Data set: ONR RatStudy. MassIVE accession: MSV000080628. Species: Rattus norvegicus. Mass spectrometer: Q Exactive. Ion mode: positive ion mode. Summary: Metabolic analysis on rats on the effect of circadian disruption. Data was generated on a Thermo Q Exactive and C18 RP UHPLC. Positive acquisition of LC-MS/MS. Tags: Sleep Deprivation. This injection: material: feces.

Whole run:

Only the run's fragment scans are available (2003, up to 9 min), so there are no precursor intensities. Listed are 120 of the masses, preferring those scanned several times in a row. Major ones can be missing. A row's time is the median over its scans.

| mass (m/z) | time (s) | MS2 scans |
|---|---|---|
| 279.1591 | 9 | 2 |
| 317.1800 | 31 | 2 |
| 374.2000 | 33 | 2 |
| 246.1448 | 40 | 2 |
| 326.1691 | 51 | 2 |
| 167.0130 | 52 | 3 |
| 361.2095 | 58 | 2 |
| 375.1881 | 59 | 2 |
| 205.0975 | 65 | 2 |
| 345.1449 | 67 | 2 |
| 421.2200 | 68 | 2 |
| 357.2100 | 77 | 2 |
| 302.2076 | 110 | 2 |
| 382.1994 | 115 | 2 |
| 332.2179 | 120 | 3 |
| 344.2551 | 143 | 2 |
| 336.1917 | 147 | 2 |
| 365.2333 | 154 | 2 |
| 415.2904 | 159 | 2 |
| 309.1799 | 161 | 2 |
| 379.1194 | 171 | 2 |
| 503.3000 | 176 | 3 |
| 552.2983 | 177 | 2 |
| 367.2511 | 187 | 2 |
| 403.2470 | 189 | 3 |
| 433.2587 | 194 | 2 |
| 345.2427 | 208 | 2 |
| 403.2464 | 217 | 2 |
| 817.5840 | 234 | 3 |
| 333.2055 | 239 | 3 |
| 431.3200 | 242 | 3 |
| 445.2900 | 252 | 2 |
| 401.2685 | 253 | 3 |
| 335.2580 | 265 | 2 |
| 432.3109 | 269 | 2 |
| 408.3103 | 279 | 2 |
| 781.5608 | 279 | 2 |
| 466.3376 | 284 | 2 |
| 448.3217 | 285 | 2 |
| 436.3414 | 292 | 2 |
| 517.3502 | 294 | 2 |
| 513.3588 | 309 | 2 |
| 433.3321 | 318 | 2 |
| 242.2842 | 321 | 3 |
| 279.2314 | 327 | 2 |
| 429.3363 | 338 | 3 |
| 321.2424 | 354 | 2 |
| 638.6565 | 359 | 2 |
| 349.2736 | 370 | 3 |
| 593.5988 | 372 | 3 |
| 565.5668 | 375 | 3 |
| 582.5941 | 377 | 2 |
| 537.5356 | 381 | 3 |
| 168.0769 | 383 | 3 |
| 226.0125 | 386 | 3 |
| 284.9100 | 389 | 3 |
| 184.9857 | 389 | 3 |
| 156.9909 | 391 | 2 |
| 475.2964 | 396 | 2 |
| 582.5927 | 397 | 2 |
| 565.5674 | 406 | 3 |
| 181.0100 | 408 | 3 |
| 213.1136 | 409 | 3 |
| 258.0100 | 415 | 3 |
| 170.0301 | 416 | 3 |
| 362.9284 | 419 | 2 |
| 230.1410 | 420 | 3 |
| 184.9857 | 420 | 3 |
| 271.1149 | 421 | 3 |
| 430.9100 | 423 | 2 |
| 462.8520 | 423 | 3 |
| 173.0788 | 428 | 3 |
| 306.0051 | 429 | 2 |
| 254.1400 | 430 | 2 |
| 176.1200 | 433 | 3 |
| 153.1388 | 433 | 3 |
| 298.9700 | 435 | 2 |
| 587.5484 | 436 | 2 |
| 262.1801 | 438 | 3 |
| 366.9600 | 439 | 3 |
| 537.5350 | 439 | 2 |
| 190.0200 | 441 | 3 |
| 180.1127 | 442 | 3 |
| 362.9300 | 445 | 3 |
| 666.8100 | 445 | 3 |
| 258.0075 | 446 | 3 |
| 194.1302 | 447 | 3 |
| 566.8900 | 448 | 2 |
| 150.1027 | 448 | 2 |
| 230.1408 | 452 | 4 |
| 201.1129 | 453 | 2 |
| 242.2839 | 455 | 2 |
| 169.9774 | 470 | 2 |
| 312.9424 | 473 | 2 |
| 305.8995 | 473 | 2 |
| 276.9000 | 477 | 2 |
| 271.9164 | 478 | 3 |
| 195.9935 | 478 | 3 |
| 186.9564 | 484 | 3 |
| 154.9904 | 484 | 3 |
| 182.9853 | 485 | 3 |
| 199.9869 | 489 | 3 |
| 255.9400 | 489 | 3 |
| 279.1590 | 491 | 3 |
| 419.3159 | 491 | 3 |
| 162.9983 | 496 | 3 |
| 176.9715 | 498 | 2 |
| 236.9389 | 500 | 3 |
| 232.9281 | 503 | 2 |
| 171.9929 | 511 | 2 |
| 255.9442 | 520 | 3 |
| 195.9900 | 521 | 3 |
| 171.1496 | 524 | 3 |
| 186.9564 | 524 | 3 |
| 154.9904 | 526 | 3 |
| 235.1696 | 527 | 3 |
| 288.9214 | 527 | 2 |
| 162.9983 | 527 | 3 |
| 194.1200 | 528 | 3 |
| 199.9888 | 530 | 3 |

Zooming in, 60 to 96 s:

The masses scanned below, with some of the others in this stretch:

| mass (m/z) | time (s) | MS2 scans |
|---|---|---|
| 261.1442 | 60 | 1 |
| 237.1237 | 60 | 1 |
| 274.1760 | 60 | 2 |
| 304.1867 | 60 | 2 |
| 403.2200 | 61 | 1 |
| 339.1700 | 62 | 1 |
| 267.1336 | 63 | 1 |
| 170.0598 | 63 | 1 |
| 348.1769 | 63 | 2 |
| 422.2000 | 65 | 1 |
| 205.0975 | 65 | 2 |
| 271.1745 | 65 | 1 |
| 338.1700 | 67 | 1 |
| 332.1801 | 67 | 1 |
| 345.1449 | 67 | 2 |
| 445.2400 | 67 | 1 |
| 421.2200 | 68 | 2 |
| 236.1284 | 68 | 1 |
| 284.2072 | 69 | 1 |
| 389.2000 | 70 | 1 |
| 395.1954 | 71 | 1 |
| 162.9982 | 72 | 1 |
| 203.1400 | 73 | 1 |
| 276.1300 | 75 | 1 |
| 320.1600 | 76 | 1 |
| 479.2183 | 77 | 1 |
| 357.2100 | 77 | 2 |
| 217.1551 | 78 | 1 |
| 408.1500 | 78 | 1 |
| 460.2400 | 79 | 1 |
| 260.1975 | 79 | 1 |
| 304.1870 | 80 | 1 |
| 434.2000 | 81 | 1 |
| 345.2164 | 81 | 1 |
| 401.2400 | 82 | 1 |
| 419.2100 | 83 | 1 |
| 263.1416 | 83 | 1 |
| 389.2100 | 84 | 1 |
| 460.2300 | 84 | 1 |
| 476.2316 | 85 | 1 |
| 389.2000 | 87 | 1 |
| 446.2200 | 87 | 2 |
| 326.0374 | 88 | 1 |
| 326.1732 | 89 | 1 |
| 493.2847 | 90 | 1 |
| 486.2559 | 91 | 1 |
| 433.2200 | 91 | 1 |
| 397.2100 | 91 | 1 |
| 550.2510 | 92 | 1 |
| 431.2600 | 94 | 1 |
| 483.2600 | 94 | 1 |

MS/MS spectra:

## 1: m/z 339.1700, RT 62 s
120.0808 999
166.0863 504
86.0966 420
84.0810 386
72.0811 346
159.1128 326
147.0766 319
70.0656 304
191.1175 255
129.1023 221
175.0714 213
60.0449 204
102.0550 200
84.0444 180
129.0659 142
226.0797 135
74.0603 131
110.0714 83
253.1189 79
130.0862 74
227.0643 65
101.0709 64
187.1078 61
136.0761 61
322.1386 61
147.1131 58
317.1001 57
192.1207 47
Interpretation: Small ions: 120.0808 C8H10N+, 86.0966 C5H12N+, 84.0810 C5H10N+, 72.0811 C4H10N+, 70.0656 C4H8N+. Formula candidates: C20H23N2O3+ 0.61. Top candidate: [M+H]+ of C20H22N2O3.

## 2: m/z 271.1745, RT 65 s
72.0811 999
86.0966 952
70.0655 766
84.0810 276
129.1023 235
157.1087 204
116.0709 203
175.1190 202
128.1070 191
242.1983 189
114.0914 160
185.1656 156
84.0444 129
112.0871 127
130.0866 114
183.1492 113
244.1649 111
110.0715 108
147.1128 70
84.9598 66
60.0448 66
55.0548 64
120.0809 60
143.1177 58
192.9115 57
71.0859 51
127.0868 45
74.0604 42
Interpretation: Precursor loses HCN to 244.1649. Best ion formula, uncertain: C12H23N4O3+. Confidence 0.53.
Possible structures for C12H22N4O3 [M+H]+ (probability):
CCCC=CC(=O)NC(CCCNC(=N)N)C(=O)O (in silico) (11%)
something else (89%)

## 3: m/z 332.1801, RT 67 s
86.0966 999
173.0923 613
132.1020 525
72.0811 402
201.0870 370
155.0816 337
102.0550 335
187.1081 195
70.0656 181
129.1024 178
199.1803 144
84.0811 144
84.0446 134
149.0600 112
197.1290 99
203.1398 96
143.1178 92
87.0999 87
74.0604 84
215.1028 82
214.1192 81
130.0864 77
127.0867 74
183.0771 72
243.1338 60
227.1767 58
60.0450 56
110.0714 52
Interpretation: Ion C14H26N3O6+, likely [M+H]+ of C14H25N3O6; structure open. Confidence 0.97.

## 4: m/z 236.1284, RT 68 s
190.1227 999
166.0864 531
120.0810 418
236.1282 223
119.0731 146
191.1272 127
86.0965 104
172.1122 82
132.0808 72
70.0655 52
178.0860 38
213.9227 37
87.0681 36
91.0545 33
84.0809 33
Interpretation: Ion C13H18NO3+, likely [M+H]+ of C13H17NO3; structure open. Confidence 0.99.
Possible structures for C13H17NO3 [M+H]+ (probability):
2-(2-methylpropanoylamino)-3-phenylpropanoic acid, CC(C)C(=O)NC(Cc1ccccc1)C(=O)O (8%)
CC(=O)C(C)NC(Cc1ccccc1)C(=O)O (in silico) (6%)
Phe-C4:0, CCCC(=O)NC(Cc1ccccc1)C(=O)O (5%)
something else (81%)

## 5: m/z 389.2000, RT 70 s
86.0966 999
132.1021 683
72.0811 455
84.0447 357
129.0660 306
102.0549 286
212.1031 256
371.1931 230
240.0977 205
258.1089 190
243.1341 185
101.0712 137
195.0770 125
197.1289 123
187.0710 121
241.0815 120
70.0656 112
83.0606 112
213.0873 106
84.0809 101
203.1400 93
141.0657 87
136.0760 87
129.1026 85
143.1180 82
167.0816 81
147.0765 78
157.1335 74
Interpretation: Ion C16H29N4O7+, likely [M+H]+ of C16H28N4O7; structure open. Confidence 0.99.
Possible structures for C16H28N4O7 [M+H]+ (probability):
Gln-Glu-Ile, CCC(C)C(NC(=O)C(CCC(=O)O)NC(=O)C(N)CCC(N)=O)C(=O)O (6%)
Glu-Gln-Ile, CCC(C)C(NC(=O)C(CCC(N)=O)NC(=O)C(N)CCC(=O)O)C(=O)O (4%)
something else (90%)

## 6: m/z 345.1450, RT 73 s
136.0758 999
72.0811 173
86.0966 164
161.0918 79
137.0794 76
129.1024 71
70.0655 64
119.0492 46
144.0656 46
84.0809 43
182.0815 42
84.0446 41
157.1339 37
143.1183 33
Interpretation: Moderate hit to Tyr-Tyr, NC(Cc1ccc(O)cc1)C(=O)NC(Cc1ccc(O)cc1)C(=O)O; C18H20N2O5 as [M+H]+. The formula is firmer than the structure.

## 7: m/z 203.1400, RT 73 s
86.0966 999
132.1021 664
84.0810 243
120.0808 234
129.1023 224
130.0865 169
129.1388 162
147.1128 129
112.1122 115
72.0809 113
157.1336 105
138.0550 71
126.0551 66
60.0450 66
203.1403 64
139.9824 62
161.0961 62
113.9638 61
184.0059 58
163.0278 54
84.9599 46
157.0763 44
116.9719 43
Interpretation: Ion formula C9H19N2O3+; adduct and structure open. Confidence 1.00.

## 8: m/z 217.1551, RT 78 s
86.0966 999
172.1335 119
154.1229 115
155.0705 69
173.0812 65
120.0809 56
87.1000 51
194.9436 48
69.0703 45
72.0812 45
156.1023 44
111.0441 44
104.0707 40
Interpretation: Ion C10H21N2O3+, likely [M+H]+ of C10H20N2O3; structure open. Confidence 0.96.

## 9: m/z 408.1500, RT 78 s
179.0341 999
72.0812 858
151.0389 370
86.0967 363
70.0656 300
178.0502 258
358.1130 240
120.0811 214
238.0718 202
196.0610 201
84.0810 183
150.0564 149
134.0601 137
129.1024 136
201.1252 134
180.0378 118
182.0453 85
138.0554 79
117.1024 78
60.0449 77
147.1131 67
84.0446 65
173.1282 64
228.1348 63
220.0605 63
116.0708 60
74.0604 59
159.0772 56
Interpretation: Ion C16H26NO11+, likely [M+H]+ of C16H25NO11; structure open. Confidence 0.91. Likely class: Organooxygen compounds.
Possible structures for C16H25NO11 [M+H]+ (probability):
COC1(C(=O)O)CC(O)C(NC(C)=O)C(C(OC(C)=O)C(O)COC(C)=O)O1 (in silico) (6%)
COC1(C(=O)O)CC(OC(C)=O)C(NC(C)=O)C(C(O)C(O)COC(C)=O)O1 (3%)
COC(COC(C)=O)C(OC(C)=O)C1OC(O)(C(=O)O)CC(O)C1NC(C)=O (in silico) (3%)
something else (88%)

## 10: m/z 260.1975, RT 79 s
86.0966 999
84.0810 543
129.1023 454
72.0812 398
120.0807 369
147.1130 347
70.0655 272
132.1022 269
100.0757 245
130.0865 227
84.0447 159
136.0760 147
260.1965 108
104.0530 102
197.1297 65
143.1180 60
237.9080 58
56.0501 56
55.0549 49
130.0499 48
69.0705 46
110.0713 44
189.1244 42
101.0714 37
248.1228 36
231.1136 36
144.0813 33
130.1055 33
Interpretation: [M+H]+ of C12H25N3O3; a weak lead is Lysyl-Isoleucine, CCC(C)C(NC(=O)C(N)CCCCN)C(=O)O or something close to it. Confidence 0.63. Likely class: Carboxylic acids and derivatives.

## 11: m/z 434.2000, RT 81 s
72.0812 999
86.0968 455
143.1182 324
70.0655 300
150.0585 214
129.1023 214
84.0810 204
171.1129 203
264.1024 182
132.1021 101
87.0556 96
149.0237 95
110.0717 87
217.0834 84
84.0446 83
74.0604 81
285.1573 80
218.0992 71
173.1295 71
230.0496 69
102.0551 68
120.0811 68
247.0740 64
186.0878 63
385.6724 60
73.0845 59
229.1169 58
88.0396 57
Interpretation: Small ions: 87.0556 C3H7N2O+, 86.0968 C5H12N+, 84.0810 C5H10N+, 72.0812 C4H10N+, 70.0655 C4H8N+.

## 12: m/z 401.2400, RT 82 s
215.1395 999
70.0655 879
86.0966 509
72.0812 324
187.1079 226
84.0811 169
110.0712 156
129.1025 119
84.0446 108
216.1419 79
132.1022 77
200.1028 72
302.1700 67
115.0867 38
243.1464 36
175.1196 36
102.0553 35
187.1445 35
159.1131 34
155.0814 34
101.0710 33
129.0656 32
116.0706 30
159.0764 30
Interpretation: Ion C18H33N4O6+, likely [M+H]+ of C18H32N4O6; structure open. Confidence 0.96.
Possible structures for C18H32N4O6 [M+H]+ (probability):
CC(C)C(N)C(=O)NC(CO)C(=O)N1CCCC1C(=O)NC(C(=O)O)C(C)C (in silico) (7%)
CC(C)C(NC(=O)C1CCCN1C(=O)C(NC(=O)C(N)CO)C(C)C)C(=O)O (in silico) (4%)
something else (89%)

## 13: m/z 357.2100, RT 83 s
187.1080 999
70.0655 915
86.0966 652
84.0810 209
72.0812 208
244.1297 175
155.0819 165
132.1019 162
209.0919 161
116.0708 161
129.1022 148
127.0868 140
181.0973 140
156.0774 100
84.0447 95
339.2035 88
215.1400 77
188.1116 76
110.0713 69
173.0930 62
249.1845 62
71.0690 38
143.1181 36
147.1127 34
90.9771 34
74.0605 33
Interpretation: Ion C16H29N4O5+, likely [M+H]+ of C16H28N4O5; structure open. Confidence 0.92.

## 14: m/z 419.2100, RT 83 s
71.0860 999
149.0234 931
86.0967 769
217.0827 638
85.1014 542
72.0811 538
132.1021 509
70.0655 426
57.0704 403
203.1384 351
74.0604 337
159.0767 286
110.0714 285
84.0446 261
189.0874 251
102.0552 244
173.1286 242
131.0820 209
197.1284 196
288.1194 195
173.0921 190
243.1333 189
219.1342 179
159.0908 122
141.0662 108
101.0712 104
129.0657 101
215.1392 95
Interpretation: Ion C17H31N4O8+, likely [M+H]+ of C17H30N4O8; structure open. Confidence 0.90.

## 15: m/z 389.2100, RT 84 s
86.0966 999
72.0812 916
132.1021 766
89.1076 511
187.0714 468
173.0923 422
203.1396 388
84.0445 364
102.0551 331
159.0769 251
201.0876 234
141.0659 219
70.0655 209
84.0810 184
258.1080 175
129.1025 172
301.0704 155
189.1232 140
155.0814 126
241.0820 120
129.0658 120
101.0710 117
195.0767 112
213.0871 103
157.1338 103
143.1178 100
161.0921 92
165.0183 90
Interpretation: Small ions: 102.0551 C4H8NO2+, 89.1076 C4H13N2+, 86.0966 C5H12N+, 84.0445 C4H6NO+, 72.0812 C4H10N+. Formula candidates: C18H33N2O5S+ 0.15.

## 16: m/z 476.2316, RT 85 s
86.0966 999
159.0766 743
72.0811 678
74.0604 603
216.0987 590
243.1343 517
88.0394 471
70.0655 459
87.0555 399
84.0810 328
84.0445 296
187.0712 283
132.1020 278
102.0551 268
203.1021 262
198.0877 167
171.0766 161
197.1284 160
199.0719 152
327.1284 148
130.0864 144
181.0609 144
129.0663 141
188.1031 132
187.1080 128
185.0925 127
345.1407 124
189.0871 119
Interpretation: Small ions: 88.0394 C3H6NO2+, 86.0966 C5H12N+, 74.0604 C3H8NO+, 72.0811 C4H10N+, 70.0655 C4H8N+.

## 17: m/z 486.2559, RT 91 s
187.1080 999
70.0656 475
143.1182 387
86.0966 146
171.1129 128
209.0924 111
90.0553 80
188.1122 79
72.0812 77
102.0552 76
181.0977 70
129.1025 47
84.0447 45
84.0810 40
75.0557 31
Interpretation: Ion formula C21H36N5O8+; adduct and structure open. Confidence 0.99.

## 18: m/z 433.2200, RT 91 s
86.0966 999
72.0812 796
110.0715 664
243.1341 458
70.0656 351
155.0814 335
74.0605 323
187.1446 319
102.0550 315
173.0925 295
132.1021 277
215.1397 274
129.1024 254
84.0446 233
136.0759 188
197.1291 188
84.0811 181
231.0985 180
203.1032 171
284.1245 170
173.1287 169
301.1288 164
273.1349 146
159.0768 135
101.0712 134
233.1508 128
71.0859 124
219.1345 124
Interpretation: Small ions: 102.0550 C4H8NO2+, 86.0966 C5H12N+, 74.0605 C3H8NO+, 72.0812 C4H10N+, 70.0656 C4H8N+. Formula candidates: C20H29N6O5+ 0.11.

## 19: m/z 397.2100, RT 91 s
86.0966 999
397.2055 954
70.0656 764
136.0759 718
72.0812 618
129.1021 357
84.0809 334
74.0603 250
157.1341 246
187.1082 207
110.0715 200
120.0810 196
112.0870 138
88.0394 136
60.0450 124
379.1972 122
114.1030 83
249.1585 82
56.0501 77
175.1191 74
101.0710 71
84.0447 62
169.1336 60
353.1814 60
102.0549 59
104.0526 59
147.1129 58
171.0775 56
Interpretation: Small ions: 86.0966 C5H12N+, 84.0809 C5H10N+, 74.0603 C3H8NO+, 72.0812 C4H10N+, 70.0656 C4H8N+.

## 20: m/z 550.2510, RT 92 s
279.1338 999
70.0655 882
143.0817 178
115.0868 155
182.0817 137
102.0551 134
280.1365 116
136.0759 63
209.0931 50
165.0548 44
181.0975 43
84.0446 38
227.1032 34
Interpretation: Ion formula C25H36N5O9+; adduct and structure open. Confidence 0.99.

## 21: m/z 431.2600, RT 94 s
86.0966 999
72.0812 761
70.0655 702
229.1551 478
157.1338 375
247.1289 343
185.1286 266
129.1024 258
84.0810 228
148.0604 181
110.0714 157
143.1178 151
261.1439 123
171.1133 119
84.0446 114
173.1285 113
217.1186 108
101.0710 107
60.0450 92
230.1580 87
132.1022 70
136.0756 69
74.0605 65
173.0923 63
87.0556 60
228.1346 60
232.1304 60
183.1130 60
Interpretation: Small ions: 86.0966 C5H12N+, 84.0810 C5H10N+, 84.0446 C4H6NO+, 72.0812 C4H10N+, 70.0655 C4H8N+.

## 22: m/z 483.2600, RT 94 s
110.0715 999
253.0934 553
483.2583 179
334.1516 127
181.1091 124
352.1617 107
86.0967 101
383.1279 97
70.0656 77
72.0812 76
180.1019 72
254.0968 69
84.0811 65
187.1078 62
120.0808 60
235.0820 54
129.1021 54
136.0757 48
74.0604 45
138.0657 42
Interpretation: Small ions: 120.0808 C8H10N+, 86.0967 C5H12N+, 84.0811 C5H10N+, 72.0812 C4H10N+, 70.0656 C4H8N+.

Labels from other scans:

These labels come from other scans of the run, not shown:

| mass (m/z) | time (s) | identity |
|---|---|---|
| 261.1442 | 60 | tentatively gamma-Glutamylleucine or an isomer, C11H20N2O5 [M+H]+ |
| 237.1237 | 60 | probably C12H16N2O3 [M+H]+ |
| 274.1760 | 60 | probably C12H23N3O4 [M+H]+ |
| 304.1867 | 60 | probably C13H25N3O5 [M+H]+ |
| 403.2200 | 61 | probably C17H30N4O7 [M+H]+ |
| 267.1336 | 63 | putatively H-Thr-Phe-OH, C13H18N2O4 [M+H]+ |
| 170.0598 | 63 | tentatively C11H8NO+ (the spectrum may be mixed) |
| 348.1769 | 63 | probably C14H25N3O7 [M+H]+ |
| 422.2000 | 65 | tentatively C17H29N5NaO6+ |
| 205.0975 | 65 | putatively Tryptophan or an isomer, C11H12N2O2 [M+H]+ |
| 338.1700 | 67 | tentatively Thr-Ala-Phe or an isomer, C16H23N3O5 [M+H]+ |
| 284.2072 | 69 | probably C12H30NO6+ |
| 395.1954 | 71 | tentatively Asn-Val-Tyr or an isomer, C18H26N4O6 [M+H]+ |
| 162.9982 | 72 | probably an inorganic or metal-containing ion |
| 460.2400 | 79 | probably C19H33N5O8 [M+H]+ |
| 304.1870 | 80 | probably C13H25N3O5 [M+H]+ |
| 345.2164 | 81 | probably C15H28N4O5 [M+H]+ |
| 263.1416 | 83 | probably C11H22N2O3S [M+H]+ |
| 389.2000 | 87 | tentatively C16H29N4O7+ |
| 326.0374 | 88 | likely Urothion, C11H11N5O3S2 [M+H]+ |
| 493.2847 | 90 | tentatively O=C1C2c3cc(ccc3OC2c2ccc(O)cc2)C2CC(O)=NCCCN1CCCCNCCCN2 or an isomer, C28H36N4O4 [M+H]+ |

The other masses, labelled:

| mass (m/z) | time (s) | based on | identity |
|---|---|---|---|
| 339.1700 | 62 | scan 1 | unknown |
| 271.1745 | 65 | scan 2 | tentatively C12H23N4O3+ |
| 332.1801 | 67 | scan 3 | probably C14H25N3O6 [M+H]+ |
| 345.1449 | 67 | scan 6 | tentatively Tyr-Tyr or an isomer, C18H20N2O5 [M+H]+ |
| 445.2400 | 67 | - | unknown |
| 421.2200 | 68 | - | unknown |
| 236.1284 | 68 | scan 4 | probably C13H17NO3 [M+H]+ |
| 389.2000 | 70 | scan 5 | probably C16H28N4O7 [M+H]+ |
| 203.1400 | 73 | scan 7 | C9H19N2O3+ |
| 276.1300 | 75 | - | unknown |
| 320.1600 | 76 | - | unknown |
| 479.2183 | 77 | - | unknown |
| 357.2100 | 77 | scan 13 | probably C16H28N4O5 [M+H]+ |
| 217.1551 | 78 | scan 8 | probably C10H20N2O3 [M+H]+ |
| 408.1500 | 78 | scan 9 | probably C16H25NO11 [M+H]+ |
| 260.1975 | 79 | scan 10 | tentatively Lysyl-Isoleucine or an isomer, C12H25N3O3 [M+H]+ |
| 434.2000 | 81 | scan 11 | unknown |
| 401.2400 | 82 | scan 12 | probably C18H32N4O6 [M+H]+ |
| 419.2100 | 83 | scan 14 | probably C17H30N4O8 [M+H]+ |
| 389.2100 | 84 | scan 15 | unknown |
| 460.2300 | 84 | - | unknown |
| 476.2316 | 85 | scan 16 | unknown |
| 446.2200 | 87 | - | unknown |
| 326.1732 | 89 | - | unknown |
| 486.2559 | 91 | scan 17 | C21H36N5O8+ |
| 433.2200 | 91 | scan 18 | unknown |
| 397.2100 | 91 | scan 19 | unknown |
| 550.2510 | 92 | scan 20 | C25H36N5O9+ |
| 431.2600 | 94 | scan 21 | unknown |
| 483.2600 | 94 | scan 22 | unknown |